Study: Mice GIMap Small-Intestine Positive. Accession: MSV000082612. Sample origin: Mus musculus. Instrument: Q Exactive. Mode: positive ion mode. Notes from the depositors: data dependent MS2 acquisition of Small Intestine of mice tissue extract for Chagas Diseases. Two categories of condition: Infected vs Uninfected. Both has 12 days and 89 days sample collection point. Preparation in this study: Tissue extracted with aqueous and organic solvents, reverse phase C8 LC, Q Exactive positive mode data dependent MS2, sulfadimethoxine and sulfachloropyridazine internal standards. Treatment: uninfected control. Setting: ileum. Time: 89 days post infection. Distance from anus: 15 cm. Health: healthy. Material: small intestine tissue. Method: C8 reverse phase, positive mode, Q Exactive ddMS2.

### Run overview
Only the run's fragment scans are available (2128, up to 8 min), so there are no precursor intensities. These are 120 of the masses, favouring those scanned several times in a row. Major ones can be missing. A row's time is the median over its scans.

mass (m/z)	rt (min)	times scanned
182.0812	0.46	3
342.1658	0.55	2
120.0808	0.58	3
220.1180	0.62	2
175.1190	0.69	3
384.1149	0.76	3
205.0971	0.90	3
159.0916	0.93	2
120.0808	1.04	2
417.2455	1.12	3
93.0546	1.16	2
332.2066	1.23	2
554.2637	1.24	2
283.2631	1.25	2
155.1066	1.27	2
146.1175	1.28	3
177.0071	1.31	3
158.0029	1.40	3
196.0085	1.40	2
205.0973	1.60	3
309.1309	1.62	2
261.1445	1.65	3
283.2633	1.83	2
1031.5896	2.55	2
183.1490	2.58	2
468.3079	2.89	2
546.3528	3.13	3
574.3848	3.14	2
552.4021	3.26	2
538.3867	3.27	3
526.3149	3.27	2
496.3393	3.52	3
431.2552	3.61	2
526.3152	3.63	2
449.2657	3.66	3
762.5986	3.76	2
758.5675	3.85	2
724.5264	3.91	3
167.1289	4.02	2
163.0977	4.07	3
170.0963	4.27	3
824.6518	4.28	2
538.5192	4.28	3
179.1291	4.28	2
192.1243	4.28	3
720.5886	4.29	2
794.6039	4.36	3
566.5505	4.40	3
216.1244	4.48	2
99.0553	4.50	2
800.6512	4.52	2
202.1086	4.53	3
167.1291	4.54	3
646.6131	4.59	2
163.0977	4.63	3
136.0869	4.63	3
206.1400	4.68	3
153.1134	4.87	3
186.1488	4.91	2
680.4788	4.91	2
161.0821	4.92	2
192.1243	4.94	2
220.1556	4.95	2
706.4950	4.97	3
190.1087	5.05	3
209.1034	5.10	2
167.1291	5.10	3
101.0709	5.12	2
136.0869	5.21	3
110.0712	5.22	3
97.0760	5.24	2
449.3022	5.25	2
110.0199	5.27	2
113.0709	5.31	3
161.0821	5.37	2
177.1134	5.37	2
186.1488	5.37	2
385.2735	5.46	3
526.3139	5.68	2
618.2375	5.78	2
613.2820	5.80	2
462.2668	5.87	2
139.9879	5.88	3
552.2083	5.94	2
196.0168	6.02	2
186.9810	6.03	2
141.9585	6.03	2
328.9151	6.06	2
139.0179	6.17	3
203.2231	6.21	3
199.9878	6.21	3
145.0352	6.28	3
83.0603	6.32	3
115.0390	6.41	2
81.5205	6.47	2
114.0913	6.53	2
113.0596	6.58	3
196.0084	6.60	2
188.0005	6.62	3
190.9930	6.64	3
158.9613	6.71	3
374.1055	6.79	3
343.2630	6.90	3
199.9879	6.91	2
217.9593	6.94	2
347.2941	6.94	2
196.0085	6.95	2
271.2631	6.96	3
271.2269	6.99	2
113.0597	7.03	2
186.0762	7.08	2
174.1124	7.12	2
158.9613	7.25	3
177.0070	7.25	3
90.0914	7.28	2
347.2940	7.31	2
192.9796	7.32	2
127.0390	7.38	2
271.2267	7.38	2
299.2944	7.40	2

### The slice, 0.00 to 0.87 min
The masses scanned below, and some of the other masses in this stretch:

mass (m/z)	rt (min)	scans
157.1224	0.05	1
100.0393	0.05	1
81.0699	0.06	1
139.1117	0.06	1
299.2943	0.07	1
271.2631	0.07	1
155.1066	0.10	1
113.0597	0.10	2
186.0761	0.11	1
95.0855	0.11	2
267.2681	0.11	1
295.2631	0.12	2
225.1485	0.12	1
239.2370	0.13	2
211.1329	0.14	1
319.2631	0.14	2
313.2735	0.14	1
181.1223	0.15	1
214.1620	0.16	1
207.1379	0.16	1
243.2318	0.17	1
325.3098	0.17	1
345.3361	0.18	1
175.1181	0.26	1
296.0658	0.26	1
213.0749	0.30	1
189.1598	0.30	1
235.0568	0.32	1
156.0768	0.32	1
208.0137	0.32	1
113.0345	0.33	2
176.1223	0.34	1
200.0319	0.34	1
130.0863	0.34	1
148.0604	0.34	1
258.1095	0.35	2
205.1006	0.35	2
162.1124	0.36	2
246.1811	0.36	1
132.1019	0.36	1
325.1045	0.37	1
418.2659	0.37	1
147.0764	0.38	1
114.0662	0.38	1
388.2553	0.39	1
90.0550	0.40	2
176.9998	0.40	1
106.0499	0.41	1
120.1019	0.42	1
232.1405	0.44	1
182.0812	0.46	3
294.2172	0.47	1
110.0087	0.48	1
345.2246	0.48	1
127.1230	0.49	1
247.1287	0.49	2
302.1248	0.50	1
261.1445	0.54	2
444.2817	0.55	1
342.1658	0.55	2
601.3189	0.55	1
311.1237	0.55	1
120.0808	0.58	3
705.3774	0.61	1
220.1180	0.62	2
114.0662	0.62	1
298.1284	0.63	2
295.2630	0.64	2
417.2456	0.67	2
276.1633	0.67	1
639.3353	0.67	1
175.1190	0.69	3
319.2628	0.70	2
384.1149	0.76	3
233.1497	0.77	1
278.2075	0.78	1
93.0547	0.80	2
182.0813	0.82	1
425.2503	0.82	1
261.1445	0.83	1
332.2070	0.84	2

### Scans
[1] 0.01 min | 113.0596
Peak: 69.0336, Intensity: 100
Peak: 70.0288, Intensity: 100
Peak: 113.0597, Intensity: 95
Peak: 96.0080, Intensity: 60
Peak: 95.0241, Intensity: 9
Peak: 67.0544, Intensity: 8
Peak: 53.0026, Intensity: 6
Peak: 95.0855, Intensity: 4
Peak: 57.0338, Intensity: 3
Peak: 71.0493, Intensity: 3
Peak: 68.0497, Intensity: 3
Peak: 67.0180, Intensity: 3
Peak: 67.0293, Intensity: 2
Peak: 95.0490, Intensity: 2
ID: Composition C6H9O2+; not identified further.

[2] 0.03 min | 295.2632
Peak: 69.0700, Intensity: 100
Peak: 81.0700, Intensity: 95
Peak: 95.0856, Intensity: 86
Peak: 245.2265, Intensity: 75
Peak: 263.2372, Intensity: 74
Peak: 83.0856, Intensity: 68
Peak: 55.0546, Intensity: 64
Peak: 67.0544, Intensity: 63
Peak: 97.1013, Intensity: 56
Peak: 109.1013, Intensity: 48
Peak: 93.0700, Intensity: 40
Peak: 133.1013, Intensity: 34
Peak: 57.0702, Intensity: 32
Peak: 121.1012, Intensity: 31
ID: A weak lead: FA 18:1;O methyl ester, C19H36O3, [M+H-H2O]+. Estimated probability 0.66.
Peaks:
263.2372 C18H31O+
245.2265 C18H29+
133.1013 C10H13+
121.1012 C9H13+
109.1013 C8H13+
97.1013 C7H13+
95.0856 C7H11+
93.0700 C7H9+
83.0856 C6H11+
81.0700 C6H9+
69.0700 C5H9+
67.0544 C5H7+
57.0702 C4H9+
55.0546 C4H7+

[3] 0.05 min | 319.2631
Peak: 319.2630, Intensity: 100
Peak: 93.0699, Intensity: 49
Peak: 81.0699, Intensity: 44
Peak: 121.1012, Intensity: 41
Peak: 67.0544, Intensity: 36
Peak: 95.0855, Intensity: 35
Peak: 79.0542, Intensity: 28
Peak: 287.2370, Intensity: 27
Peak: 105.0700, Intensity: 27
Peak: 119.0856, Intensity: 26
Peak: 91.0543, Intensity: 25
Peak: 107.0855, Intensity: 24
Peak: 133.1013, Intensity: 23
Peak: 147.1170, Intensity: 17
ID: A weak lead: FA 20:3;O methyl ester, C21H36O3, [M+H-H2O]+. Estimated probability 0.74.
Peaks:
319.2630 C21H35O2+ (precursor)
287.2370 C20H31O+
147.1170 C11H15+
133.1013 C10H13+
121.1012 C9H13+
119.0856 C9H11+
107.0855 C8H11+
105.0700 C8H9+
95.0855 C7H11+
93.0699 C7H9+
91.0543 C7H7+
81.0699 C6H9+
79.0542 C6H7+
67.0544 C5H7+

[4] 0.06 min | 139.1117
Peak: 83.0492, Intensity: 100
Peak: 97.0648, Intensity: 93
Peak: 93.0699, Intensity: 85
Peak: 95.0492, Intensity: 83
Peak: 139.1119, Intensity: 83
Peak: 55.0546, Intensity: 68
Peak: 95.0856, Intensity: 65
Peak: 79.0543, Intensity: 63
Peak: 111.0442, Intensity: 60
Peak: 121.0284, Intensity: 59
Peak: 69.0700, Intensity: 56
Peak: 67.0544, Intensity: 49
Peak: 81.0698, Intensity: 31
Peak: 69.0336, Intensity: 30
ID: Level 4: C9H15O+.
Peaks:
139.1119 C9H15O+ (precursor)
97.0648 C6H9O+
95.0856 C7H11+
95.0492 C6H7O+
93.0699 C7H9+
83.0492 C5H7O+
81.0698 C6H9+
79.0543 C6H7+
69.0700 C5H9+
69.0336 C4H5O+
67.0544 C5H7+
55.0546 C4H7+

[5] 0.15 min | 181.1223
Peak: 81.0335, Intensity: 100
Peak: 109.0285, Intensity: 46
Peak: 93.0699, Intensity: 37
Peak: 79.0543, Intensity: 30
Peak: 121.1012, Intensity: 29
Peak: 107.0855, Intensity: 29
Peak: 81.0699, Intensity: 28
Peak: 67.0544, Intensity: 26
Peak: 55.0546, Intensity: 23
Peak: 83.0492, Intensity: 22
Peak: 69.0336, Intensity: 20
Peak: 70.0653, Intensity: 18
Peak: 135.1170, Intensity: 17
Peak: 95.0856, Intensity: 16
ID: Level 4: C11H17O2+.
Peaks:
135.1170 C10H15+
121.1012 C9H13+
109.0285 C6H5O2+
107.0855 C8H11+
95.0856 C7H11+
93.0699 C7H9+
83.0492 C5H7O+
81.0699 C6H9+
81.0335 C5H5O+
79.0543 C6H7+
69.0336 C4H5O+
67.0544 C5H7+
55.0546 C4H7+

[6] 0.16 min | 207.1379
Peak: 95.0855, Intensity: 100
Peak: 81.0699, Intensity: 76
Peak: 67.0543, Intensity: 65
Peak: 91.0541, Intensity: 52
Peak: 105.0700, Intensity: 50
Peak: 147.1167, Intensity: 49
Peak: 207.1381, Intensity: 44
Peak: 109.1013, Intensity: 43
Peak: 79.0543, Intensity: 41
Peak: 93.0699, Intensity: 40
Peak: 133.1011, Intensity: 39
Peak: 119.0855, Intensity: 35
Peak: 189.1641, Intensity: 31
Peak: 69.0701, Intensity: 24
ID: Composition C13H19O2+; not identified further. Estimated probability 0.99.
Peaks:
207.1381 C13H19O2+ (precursor)
147.1167 C11H15+
133.1011 C10H13+
119.0855 C9H11+
109.1013 C8H13+
105.0700 C8H9+
95.0855 C7H11+
93.0699 C7H9+
91.0541 C7H7+
81.0699 C6H9+
79.0543 C6H7+
69.0701 C5H9+
67.0543 C5H7+

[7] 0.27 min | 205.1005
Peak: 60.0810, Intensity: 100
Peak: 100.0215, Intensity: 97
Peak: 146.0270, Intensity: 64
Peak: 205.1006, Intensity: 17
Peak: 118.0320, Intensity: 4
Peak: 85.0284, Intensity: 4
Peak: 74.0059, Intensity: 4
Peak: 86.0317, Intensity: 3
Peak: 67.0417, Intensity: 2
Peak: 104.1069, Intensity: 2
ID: Ion formula probably C8H17N2O2S+. Estimated probability 0.69. Class: Carboxylic acids and derivatives.
Candidates for C8H17N2O2S [M]+, with the chance of each:
C[N+](C)(C)CC1NC(C(=O)O)CS1 (in silico) (0.17)
something else (0.83)
Peaks:
205.1006 C8H17N2O2S+ (precursor)
146.0270 C5H8NO2S+
118.0320 C4H8NOS+
100.0215 C4H6NS+
85.0284 C4H5O2+
74.0059 C2H4NS+
60.0810 C3H10N+

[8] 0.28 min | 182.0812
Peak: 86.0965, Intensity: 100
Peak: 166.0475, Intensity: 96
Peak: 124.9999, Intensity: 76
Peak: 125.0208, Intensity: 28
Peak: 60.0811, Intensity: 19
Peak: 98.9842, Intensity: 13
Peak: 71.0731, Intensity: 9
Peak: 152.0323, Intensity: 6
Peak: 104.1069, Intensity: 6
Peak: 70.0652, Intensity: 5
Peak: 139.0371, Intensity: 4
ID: Composition C9H12NO3+; not identified further. A better scan would help confirm this. Much of the strong signal is not assigned to this ion.

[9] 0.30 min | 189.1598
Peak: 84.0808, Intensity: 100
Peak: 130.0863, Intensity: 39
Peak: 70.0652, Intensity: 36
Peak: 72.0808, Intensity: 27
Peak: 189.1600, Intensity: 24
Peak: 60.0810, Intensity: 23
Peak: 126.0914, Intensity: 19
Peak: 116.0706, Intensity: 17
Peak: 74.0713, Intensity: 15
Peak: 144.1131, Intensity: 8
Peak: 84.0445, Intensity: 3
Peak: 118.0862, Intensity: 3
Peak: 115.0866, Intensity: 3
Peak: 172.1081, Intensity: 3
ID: Level 3: C9H20N2O2 | [M+H]+ | Nepsilon,nepsilon,nepsilon-trimethyllysine or isomer | C[N+](C)(C)CCCCC(N)C(=O)[O-]. Compound class: Carboxylic acids and derivatives.
Peaks:
189.1600 C9H21N2O2+ (precursor)
130.0863 C6H12NO2+
84.0808 C5H10N+
60.0810 C3H10N+

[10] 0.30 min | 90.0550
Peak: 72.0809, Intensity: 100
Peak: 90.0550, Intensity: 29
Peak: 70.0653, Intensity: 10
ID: Composition C3H8NO2+; not identified further. Much of the strong signal is not assigned to this ion.

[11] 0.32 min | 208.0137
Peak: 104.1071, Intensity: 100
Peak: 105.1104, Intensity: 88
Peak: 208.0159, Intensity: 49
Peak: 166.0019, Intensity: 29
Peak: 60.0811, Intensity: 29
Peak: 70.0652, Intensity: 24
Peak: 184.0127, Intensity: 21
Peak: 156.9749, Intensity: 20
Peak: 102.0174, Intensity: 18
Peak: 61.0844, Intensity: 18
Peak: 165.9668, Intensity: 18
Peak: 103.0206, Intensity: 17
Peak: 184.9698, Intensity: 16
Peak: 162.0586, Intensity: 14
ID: Losses from the precursor: C3H6 to 165.9668. No formula scored well. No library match.

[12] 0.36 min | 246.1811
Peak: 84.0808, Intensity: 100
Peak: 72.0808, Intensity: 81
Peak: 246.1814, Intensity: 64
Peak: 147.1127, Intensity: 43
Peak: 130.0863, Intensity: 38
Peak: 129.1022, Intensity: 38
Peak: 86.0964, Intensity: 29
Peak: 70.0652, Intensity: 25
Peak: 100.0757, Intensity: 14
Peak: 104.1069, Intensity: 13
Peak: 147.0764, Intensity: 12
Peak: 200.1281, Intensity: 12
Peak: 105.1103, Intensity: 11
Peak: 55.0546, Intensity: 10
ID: Likely formula C11H23N3O3 ([M+H]+, ion C11H24N3O3+). Estimated probability 0.88. Class: Carboxylic acids and derivatives.
Candidates for C11H23N3O3 [M+H]+, with the chance of each:
Valyllysine, CC(C)C(N)C(=O)NC(CCCCN)C(=O)O (0.34)
something else (0.66)
Peaks:
246.1814 C11H24N3O3+ (precursor)
200.1281 C10H18NO3+
147.1127 C6H15N2O2+
147.0764 C5H11N2O3+
130.0863 C6H12NO2+
129.1022 C6H13N2O+
104.1069 C5H14NO+
100.0757 C5H10NO+
86.0964 C5H12N+
84.0808 C5H10N+
72.0808 C4H10N+
70.0652 C4H8N+
55.0546 C4H7+

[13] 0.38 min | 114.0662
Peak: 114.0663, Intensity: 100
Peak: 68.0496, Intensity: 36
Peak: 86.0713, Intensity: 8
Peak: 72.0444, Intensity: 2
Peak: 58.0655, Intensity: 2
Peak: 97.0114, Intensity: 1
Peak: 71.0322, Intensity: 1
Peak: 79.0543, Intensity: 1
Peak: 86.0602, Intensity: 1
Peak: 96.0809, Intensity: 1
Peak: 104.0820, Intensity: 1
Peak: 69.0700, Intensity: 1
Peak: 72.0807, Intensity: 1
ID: Composition C4H8N3O+; not identified further.

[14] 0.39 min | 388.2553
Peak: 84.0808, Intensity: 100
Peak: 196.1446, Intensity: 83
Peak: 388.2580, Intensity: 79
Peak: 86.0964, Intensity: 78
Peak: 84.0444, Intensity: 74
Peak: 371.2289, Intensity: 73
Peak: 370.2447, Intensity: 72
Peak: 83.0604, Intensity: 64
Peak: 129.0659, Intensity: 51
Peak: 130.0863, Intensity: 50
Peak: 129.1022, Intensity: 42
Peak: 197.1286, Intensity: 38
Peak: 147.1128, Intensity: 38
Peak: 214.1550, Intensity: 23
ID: Level 3: C17H33N5O5 | [M+H]+ | glutaminylleucyllysine or isomer | CC(C)CC(NC(=O)C(N)CCC(N)=O)C(=O)NC(CCCCN)C(=O)O. Class: Polypeptides.
Peaks:
388.2580 C17H34N5O5+ (precursor)
371.2289 C17H31N4O5+
370.2447 C17H32N5O4+
214.1550 C10H20N3O2+
197.1286 C10H17N2O2+
196.1446 C10H18N3O+
147.1128 C6H15N2O2+
130.0863 C6H12NO2+
129.1022 C6H13N2O+
129.0659 C5H9N2O2+
86.0964 C5H12N+
84.0808 C5H10N+
84.0444 C4H6NO+
83.0604 C4H7N2+

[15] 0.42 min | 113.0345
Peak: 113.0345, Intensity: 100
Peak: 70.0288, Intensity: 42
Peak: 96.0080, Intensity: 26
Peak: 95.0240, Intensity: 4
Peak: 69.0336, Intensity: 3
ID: [M+H]+ of C4H4N2O2; a weak lead is Uracil, O=c1cc[nH]c(=O)[nH]1 or something close to it. Estimated probability 0.57. Class: Diazines.
Candidates for C4H4N2O2 [M+H]+, with the chance of each:
Uracil, O=c1cc[nH]c(=O)[nH]1 (0.39)
something else (0.61)
Peaks:
113.0345 C4H5N2O2+ (precursor)
96.0080 C4H2NO2+
95.0240 C4H3N2O+
70.0288 C3H4NO+

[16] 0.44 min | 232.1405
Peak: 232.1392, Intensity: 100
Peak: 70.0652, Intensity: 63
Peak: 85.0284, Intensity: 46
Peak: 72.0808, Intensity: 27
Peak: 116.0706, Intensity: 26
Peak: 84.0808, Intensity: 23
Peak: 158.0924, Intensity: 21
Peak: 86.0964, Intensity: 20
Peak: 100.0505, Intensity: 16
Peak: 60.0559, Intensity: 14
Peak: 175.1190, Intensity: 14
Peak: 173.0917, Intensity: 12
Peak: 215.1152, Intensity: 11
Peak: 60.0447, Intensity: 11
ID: Likely formula C8H17N5O3 ([M+H]+, ion C8H18N5O3+). Estimated probability 0.97. Class: Carboxylic acids and derivatives.
Candidates for C8H17N5O3 [M+H]+, with the chance of each:
Gly-Arg, N=C(N)NCCCC(NC(=O)CN)C(=O)O (0.47)
Arginylglycine, N=C(N)NCCCC(N)C(=O)NCC(=O)O (0.04)
something else (0.49)
Peaks:
232.1392 C8H18N5O3+ (precursor)
175.1190 C6H15N4O2+
173.0917 C7H13N2O3+
158.0924 C6H12N3O2+
116.0706 C5H10NO2+
100.0505 C3H6N3O+
86.0964 C5H12N+
85.0284 C4H5O2+
84.0808 C5H10N+
72.0808 C4H10N+
70.0652 C4H8N+
60.0447 C2H6NO+

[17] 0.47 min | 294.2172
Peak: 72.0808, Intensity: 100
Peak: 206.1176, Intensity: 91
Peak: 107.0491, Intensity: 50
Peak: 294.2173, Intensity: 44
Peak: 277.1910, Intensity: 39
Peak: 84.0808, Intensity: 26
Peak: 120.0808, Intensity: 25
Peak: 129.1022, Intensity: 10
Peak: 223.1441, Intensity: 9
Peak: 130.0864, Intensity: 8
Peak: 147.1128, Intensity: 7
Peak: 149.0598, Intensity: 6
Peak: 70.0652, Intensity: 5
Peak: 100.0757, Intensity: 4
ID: Composition C16H28N3O2+; not identified further. Estimated probability 0.99.
Peaks:
294.2173 C16H28N3O2+ (precursor)
277.1910 C16H25N2O2+
223.1441 C12H19N2O2+
206.1176 C12H16NO2+
149.0598 C9H9O2+
147.1128 C6H15N2O2+
130.0864 C6H12NO2+
129.1022 C6H13N2O+
120.0808 C8H10N+
107.0491 C7H7O+
100.0757 C5H10NO+
84.0808 C5H10N+
72.0808 C4H10N+
70.0652 C4H8N+

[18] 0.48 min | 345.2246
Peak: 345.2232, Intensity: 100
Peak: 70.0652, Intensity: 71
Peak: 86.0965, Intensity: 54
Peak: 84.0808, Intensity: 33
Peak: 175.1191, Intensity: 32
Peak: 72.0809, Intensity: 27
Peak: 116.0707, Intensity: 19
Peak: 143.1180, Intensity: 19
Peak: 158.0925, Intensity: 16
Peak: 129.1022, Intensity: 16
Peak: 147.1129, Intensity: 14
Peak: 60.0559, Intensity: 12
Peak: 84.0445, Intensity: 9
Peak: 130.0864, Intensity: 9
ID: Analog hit: leucylisoleucylarginine | CCC(C)C(NC(=O)C(N)CC(C)C)C(=O)NC(CCCN=C(N)N)C(=O)O | [M+H]+ | delta -56.0626 | -C4H8. Likely C14H28N6O4, observed as [M+H]+. The link is tentative.
Peaks:
345.2232 C14H29N6O4+ (precursor)
175.1191 C6H15N4O2+
158.0925 C6H12N3O2+
147.1129 C6H15N2O2+
143.1180 C7H15N2O+
130.0864 C6H12NO2+
129.1022 C6H13N2O+
116.0707 C5H10NO2+
86.0965 C5H12N+
84.0808 C5H10N+
84.0445 C4H6NO+
72.0809 C4H10N+
70.0652 C4H8N+

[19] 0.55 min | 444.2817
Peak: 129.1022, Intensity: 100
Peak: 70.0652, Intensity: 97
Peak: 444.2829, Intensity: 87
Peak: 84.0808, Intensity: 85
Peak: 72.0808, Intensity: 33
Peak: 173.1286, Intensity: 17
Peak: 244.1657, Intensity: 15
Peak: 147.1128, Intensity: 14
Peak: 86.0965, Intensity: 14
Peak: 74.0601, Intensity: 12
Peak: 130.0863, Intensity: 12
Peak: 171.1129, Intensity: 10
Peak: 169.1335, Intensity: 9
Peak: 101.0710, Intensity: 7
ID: Likely formula C20H37N5O6 ([M+H]+, ion C20H38N5O6+). Estimated probability 0.94.
Peaks:
444.2829 C20H38N5O6+ (precursor)
244.1657 C11H22N3O3+
173.1286 C8H17N2O2+
171.1129 C8H15N2O2+
169.1335 C9H17N2O+
147.1128 C6H15N2O2+
130.0863 C6H12NO2+
129.1022 C6H13N2O+
101.0710 C4H9N2O+
86.0965 C5H12N+
84.0808 C5H10N+
74.0601 C3H8NO+
72.0808 C4H10N+
70.0652 C4H8N+

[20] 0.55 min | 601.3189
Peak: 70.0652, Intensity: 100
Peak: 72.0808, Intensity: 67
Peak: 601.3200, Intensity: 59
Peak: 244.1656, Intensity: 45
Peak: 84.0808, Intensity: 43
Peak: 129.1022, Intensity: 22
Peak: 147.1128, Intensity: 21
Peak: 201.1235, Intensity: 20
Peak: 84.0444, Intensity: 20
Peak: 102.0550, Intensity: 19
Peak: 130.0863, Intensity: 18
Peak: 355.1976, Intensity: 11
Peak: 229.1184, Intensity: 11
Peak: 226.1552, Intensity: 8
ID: Likely formula C26H44N6O10 ([M+H]+, ion C26H45N6O10+). Estimated probability 0.99. Class: Polypeptides.
Candidates for C26H44N6O10 [M+H]+, with the chance of each:
CC(C)C(N)C(=O)NC(CCC(=O)O)C(=O)NC(CCC(=O)O)C(=O)N1CCCC1C(=O)NC(CCCCN)C(=O)O (in silico) (0.22)
something else (0.78)
Peaks:
601.3200 C26H45N6O10+ (precursor)
244.1656 C11H22N3O3+
229.1184 C10H17N2O4+
226.1552 C11H20N3O2+
201.1235 C9H17N2O3+
147.1128 C6H15N2O2+
130.0863 C6H12NO2+
129.1022 C6H13N2O+
102.0550 C4H8NO2+
84.0808 C5H10N+
84.0444 C4H6NO+
72.0808 C4H10N+
70.0652 C4H8N+

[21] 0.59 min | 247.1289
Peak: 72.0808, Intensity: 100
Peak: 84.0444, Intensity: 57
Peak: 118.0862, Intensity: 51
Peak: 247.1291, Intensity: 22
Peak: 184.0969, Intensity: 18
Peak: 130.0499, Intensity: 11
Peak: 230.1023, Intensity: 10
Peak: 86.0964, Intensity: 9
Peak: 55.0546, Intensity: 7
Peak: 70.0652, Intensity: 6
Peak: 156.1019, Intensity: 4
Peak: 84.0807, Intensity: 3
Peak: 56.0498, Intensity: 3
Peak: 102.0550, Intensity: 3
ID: [M+H]+ of C10H18N2O5, probably gamma-glutamylvaline, CC(C)C(NC(=O)CCC(N)C(=O)O)C(=O)O. Estimated probability 0.71. Class: Carboxylic acids and derivatives.
Candidates for C10H18N2O5 [M+H]+, with the chance of each:
gamma-glutamylvaline, CC(C)C(NC(=O)CCC(N)C(=O)O)C(=O)O (0.71)
2-amino-5-[[(1S)-1-carboxybutyl]amino]-5-oxopentanoic acid, CCCC(NC(=O)CCC(N)C(=O)O)C(=O)O (0.04)
something else (0.25)
Peaks:
247.1291 C10H19N2O5+ (precursor)
230.1023 C10H16NO5+
184.0969 C9H14NO3+
156.1019 C8H14NO2+
130.0499 C5H8NO3+ (*C(=O)CCC(N)C(=O)O)
118.0862 C5H12NO2+ (*NC(C(=O)O)C(C)C)
86.0964 C5H12N+
84.0444 C4H6NO+
72.0808 C4H10N+ valine immonium
70.0652 C4H8N+
55.0546 C4H7+

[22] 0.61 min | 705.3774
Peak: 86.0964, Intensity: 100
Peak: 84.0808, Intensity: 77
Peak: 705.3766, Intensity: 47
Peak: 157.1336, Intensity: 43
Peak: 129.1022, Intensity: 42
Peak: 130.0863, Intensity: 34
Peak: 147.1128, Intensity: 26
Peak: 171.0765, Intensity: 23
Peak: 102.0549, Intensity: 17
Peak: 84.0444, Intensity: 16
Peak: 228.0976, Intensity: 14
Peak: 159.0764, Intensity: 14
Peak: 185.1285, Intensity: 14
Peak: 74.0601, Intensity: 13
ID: Likely formula C29H52N8O12 ([M+H]+, ion C29H53N8O12+). Estimated probability 0.97. Class: Polypeptides.
Peaks:
705.3766 C29H53N8O12+ (precursor)
228.0976 C9H14N3O4+
185.1285 C9H17N2O2+
171.0765 C7H11N2O3+
159.0764 C6H11N2O3+
157.1336 C8H17N2O+
147.1128 C6H15N2O2+
130.0863 C6H12NO2+
129.1022 C6H13N2O+
102.0549 C4H8NO2+
86.0964 C5H12N+
84.0808 C5H10N+
84.0444 C4H6NO+
74.0601 C3H8NO+

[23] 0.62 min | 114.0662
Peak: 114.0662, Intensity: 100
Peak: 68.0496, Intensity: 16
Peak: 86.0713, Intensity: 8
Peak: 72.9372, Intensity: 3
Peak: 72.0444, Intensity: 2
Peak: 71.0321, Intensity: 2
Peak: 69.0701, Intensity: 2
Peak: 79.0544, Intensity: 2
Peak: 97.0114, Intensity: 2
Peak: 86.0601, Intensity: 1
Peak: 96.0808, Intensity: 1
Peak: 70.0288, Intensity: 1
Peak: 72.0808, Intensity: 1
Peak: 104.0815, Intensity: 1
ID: Composition C4H8N3O+; not identified further.

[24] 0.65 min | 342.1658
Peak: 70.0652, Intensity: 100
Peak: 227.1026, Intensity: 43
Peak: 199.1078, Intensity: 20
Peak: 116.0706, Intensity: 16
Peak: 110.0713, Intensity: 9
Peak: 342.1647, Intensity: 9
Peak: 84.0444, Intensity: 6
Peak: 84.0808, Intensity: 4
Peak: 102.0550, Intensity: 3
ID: [M+H]+ of C15H23N3O6; probably Pro-Glu-Pro, O=C(O)CCC(NC(=O)C1CCCN1)C(=O)N1CCCC1C(=O)O or a near isomer. Estimated probability 0.73. Class: Polypeptides.
Peaks:
342.1647 C15H24N3O6+ (precursor)
227.1026 C10H15N2O4+
199.1078 C9H15N2O3+
116.0706 C5H10NO2+
110.0713 C5H8N3+
84.0808 C5H10N+
84.0444 C4H6NO+
70.0652 C4H8N+

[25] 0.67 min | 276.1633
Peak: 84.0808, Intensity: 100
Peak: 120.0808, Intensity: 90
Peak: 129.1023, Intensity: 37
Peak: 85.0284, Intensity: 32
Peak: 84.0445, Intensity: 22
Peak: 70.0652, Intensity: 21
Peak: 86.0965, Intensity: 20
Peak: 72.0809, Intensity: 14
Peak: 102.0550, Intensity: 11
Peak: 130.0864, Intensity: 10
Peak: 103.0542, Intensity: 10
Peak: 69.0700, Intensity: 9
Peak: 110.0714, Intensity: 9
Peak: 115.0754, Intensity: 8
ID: By mass alone: 130.0864 C6H12NO2+, 115.0754 C6H11O2+, 102.0550 C4H8NO2+, 86.0965 C5H12N+, 85.0284 C4H5O2+, 84.0808 C5H10N+, 84.0445 C4H6NO+, 72.0809 C4H10N+, 70.0652 C4H8N+, 69.0700 C5H9+. No formula scored well. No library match.

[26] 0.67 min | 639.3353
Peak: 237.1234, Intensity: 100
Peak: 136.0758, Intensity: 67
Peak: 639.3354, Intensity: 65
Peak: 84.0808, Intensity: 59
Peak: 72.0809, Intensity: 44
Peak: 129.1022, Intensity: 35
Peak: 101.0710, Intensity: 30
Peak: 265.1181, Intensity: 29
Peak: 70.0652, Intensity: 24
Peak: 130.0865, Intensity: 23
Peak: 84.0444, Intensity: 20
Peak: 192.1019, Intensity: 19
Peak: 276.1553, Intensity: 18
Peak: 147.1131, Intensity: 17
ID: Ion formula probably C29H47N6O10+. Estimated probability 0.59.
Peaks:
639.3354 C29H47N6O10+ (precursor)
276.1553 C11H22N3O5+
265.1181 C13H17N2O4+
237.1234 C12H17N2O3+
192.1019 C11H14NO2+
147.1131 C6H15N2O2+
136.0758 C8H10NO+
130.0865 C6H12NO2+
129.1022 C6H13N2O+
101.0710 C4H9N2O+
84.0808 C5H10N+
84.0444 C4H6NO+
72.0809 C4H10N+
70.0652 C4H8N+

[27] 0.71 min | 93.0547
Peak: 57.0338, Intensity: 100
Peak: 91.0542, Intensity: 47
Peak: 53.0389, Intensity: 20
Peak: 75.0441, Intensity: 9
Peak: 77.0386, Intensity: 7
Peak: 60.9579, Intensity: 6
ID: [M+H]+ of C3H8O3, probably Glycerol, OCC(O)CO. Estimated probability 0.76. Class: Organooxygen compounds.
Candidates for C3H8O3 [M+H]+, with the chance of each:
Glycerol, OCC(O)CO (0.76)
something else (0.24)
Peaks:
75.0441 C3H7O2+
57.0338 C3H5O+

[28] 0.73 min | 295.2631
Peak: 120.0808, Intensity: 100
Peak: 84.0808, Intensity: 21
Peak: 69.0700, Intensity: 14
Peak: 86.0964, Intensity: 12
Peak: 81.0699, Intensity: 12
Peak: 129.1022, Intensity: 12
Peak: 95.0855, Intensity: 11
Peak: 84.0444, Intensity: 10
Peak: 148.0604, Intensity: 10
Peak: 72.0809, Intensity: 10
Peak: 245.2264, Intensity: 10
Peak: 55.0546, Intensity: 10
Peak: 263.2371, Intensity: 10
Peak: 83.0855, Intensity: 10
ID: By mass alone: 95.0855 C7H11+, 86.0964 C5H12N+, 84.0808 C5H10N+, 84.0444 C4H6NO+, 83.0855 C6H11+, 81.0699 C6H9+, 72.0809 C4H10N+, 69.0700 C5H9+, 55.0546 C4H7+. No formula scored well. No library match.

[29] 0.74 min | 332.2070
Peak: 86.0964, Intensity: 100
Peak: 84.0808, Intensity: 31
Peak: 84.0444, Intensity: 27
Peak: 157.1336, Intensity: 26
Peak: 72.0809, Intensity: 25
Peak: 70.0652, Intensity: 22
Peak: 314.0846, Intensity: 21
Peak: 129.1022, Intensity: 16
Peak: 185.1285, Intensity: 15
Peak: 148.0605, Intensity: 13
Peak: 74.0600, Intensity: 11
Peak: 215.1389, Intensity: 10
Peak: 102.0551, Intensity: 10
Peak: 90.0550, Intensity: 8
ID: Likely formula C16H29NO6 ([M+H]+, ion C16H30NO6+). A better scan would help confirm this. Estimated probability 0.76.
Candidates for C16H29NO6 [M+H]+, with the chance of each:
3-hydroxyundecanoyl glutamic acid, CCCCCCCCC(O)CC(=O)NC(CCC(=O)O)C(=O)O (in silico) (0.12)
something else (0.88)
Peaks:
148.0605 C5H10NO4+
102.0551 C4H8NO2+
90.0550 C3H8NO2+
86.0964 C5H12N+
84.0808 C5H10N+
84.0444 C4H6NO+
74.0600 C3H8NO+
72.0809 C4H10N+
70.0652 C4H8N+

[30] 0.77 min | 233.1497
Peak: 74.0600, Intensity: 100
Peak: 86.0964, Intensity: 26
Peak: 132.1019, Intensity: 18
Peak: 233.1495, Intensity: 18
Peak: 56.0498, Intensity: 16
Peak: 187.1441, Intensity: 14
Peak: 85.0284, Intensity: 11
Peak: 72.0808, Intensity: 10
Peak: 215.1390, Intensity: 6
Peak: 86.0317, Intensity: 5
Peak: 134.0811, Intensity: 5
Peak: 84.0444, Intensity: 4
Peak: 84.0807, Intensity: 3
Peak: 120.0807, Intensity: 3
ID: Likely formula C10H20N2O4 ([M+H]+, ion C10H21N2O4+). Estimated probability 0.98. Class: Carboxylic acids and derivatives.
Peaks:
233.1495 C10H21N2O4+ (precursor)
215.1390 C10H19N2O3+
187.1441 C9H19N2O2+
134.0811 C5H12NO3+
132.1019 C6H14NO2+
86.0964 C5H12N+
85.0284 C4H5O2+
74.0600 C3H8NO+
72.0808 C4H10N+
56.0498 C3H6N+

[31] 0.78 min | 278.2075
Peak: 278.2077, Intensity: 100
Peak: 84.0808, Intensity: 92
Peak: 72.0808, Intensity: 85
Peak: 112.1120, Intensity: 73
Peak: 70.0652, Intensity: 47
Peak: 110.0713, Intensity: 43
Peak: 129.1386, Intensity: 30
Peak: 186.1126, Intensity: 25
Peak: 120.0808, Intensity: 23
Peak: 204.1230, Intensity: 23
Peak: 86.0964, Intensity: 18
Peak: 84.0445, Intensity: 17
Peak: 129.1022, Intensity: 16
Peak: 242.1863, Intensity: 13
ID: Likely formula C12H27N3O4 ([M+H]+, ion C12H28N3O4+). A better scan would help confirm this. Estimated probability 0.86.
Peaks:
278.2077 C12H28N3O4+ (precursor)
242.1863 C12H24N3O2+
204.1230 C9H18NO4+
186.1126 C9H16NO3+
129.1386 C7H17N2+
129.1022 C6H13N2O+
120.0808 C8H10N+
112.1120 C7H14N+
110.0713 C5H8N3+
86.0964 C5H12N+
84.0808 C5H10N+
84.0445 C4H6NO+
72.0808 C4H10N+
70.0652 C4H8N+

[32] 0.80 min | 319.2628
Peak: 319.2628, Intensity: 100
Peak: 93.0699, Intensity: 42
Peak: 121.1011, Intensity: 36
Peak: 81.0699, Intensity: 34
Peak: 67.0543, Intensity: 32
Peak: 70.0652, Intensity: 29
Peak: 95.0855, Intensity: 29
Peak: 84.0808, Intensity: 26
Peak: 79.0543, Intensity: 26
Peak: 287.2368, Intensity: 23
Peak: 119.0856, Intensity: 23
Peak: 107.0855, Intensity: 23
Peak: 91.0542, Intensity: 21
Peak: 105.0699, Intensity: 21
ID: Losses from the precursor: CH4O to 287.2368. By mass alone: 121.1011 C9H13+, 119.0856 C9H11+, 107.0855 C8H11+, 105.0699 C8H9+, 95.0855 C7H11+, 93.0699 C7H9+, 91.0542 C7H7+, 84.0808 C5H10N+, 81.0699 C6H9+, 79.0543 C6H7+, 70.0652 C4H8N+, 67.0543 C5H7+. No formula scored well. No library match.

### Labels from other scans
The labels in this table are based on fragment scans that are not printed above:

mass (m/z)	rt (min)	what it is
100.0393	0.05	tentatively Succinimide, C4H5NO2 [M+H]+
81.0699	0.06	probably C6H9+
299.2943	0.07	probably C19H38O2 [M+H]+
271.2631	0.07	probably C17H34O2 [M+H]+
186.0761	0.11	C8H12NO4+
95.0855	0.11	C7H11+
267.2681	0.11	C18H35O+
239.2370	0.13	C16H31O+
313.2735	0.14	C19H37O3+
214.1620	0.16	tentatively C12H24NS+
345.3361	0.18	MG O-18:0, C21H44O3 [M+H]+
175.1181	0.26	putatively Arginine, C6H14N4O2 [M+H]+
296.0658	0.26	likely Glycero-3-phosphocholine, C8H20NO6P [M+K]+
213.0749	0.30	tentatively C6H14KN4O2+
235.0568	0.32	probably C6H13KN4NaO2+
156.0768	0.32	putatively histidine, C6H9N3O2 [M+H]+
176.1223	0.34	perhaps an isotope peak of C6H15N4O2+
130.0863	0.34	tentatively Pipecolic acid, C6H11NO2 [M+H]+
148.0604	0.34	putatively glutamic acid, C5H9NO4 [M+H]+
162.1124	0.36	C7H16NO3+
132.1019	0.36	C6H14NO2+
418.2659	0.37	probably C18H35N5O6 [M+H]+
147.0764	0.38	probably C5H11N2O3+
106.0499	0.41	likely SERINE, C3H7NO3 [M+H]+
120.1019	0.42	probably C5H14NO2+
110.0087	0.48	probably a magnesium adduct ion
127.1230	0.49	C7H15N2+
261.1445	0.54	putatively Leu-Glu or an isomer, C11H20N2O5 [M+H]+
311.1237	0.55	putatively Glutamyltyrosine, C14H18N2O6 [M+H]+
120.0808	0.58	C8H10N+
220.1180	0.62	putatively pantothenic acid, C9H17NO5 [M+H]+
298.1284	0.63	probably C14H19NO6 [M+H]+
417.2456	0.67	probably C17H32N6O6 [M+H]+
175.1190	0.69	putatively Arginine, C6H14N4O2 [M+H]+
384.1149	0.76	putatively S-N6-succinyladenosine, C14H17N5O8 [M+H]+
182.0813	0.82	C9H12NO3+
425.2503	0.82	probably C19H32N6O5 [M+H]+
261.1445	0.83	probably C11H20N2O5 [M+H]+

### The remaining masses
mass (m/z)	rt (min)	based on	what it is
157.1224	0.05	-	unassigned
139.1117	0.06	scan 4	C9H15O+
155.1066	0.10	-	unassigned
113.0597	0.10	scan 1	probably C6H9O2+
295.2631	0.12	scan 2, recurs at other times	tentatively FA 18:1;O methyl ester, C19H36O3 [M+H-H2O]+ (perhaps background, or a peak's tail)
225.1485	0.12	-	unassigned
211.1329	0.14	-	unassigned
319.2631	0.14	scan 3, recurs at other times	tentatively FA 20:3;O methyl ester, C21H36O3 [M+H-H2O]+ (perhaps background, or a peak's tail)
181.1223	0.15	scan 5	C11H17O2+
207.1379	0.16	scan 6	C13H19O2+
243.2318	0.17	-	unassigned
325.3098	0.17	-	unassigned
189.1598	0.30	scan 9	tentatively Nepsilon,nepsilon,nepsilon-trimethyllysine or an isomer, C9H20N2O2 [M+H]+
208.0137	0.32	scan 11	unassigned
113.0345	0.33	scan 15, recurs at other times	tentatively Uracil or an isomer, C4H4N2O2 [M+H]+ (perhaps background, or a peak's tail)
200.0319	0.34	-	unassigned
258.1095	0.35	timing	probably [M+H]+ of the molecule that gives 296.0658 (likely Glycero-3-phosphocholine)
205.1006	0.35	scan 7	tentatively C8H17N2O2S+
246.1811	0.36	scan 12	probably C11H23N3O3 [M+H]+
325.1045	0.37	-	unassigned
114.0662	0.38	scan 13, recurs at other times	probably C4H8N3O+ (perhaps background, or a peak's tail)
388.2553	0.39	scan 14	tentatively glutaminylleucyllysine or an isomer, C17H33N5O5 [M+H]+
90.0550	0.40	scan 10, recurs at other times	probably C3H8NO2+ (the spectrum may be mixed) (perhaps background, or a peak's tail)
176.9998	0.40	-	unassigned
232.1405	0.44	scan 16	probably C8H17N5O3 [M+H]+
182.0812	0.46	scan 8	probably C9H12NO3+ (the spectrum may be mixed)
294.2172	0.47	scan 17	C16H28N3O2+
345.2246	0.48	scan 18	probably C14H28N6O4 [M+H]+
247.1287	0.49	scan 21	likely gamma-glutamylvaline, C10H18N2O5 [M+H]+
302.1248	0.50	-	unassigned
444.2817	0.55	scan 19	probably C20H37N5O6 [M+H]+
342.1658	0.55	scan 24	likely Pro-Glu-Pro or an isomer, C15H23N3O6 [M+H]+
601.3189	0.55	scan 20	probably C26H44N6O10 [M+H]+
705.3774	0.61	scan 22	probably C29H52N8O12 [M+H]+
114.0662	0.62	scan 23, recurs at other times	probably C4H8N3O+ (perhaps background, or a peak's tail)
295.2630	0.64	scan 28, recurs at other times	unassigned (perhaps background, or a peak's tail)
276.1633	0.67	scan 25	unassigned
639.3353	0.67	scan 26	tentatively C29H47N6O10+
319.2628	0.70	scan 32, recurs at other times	unassigned (perhaps background, or a peak's tail)
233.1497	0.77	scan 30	probably C10H20N2O4 [M+H]+
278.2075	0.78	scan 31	probably C12H27N3O4 [M+H]+
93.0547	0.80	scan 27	likely Glycerol, C3H8O3 [M+H]+
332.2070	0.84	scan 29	probably C16H29NO6 [M+H]+

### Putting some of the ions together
- At 0.26 min, 2 masses probably come from one molecule, likely Glycero-3-phosphocholine (C8H20NO6P): 296.0658 [M+K]+ and 258.1095 [M+H]+.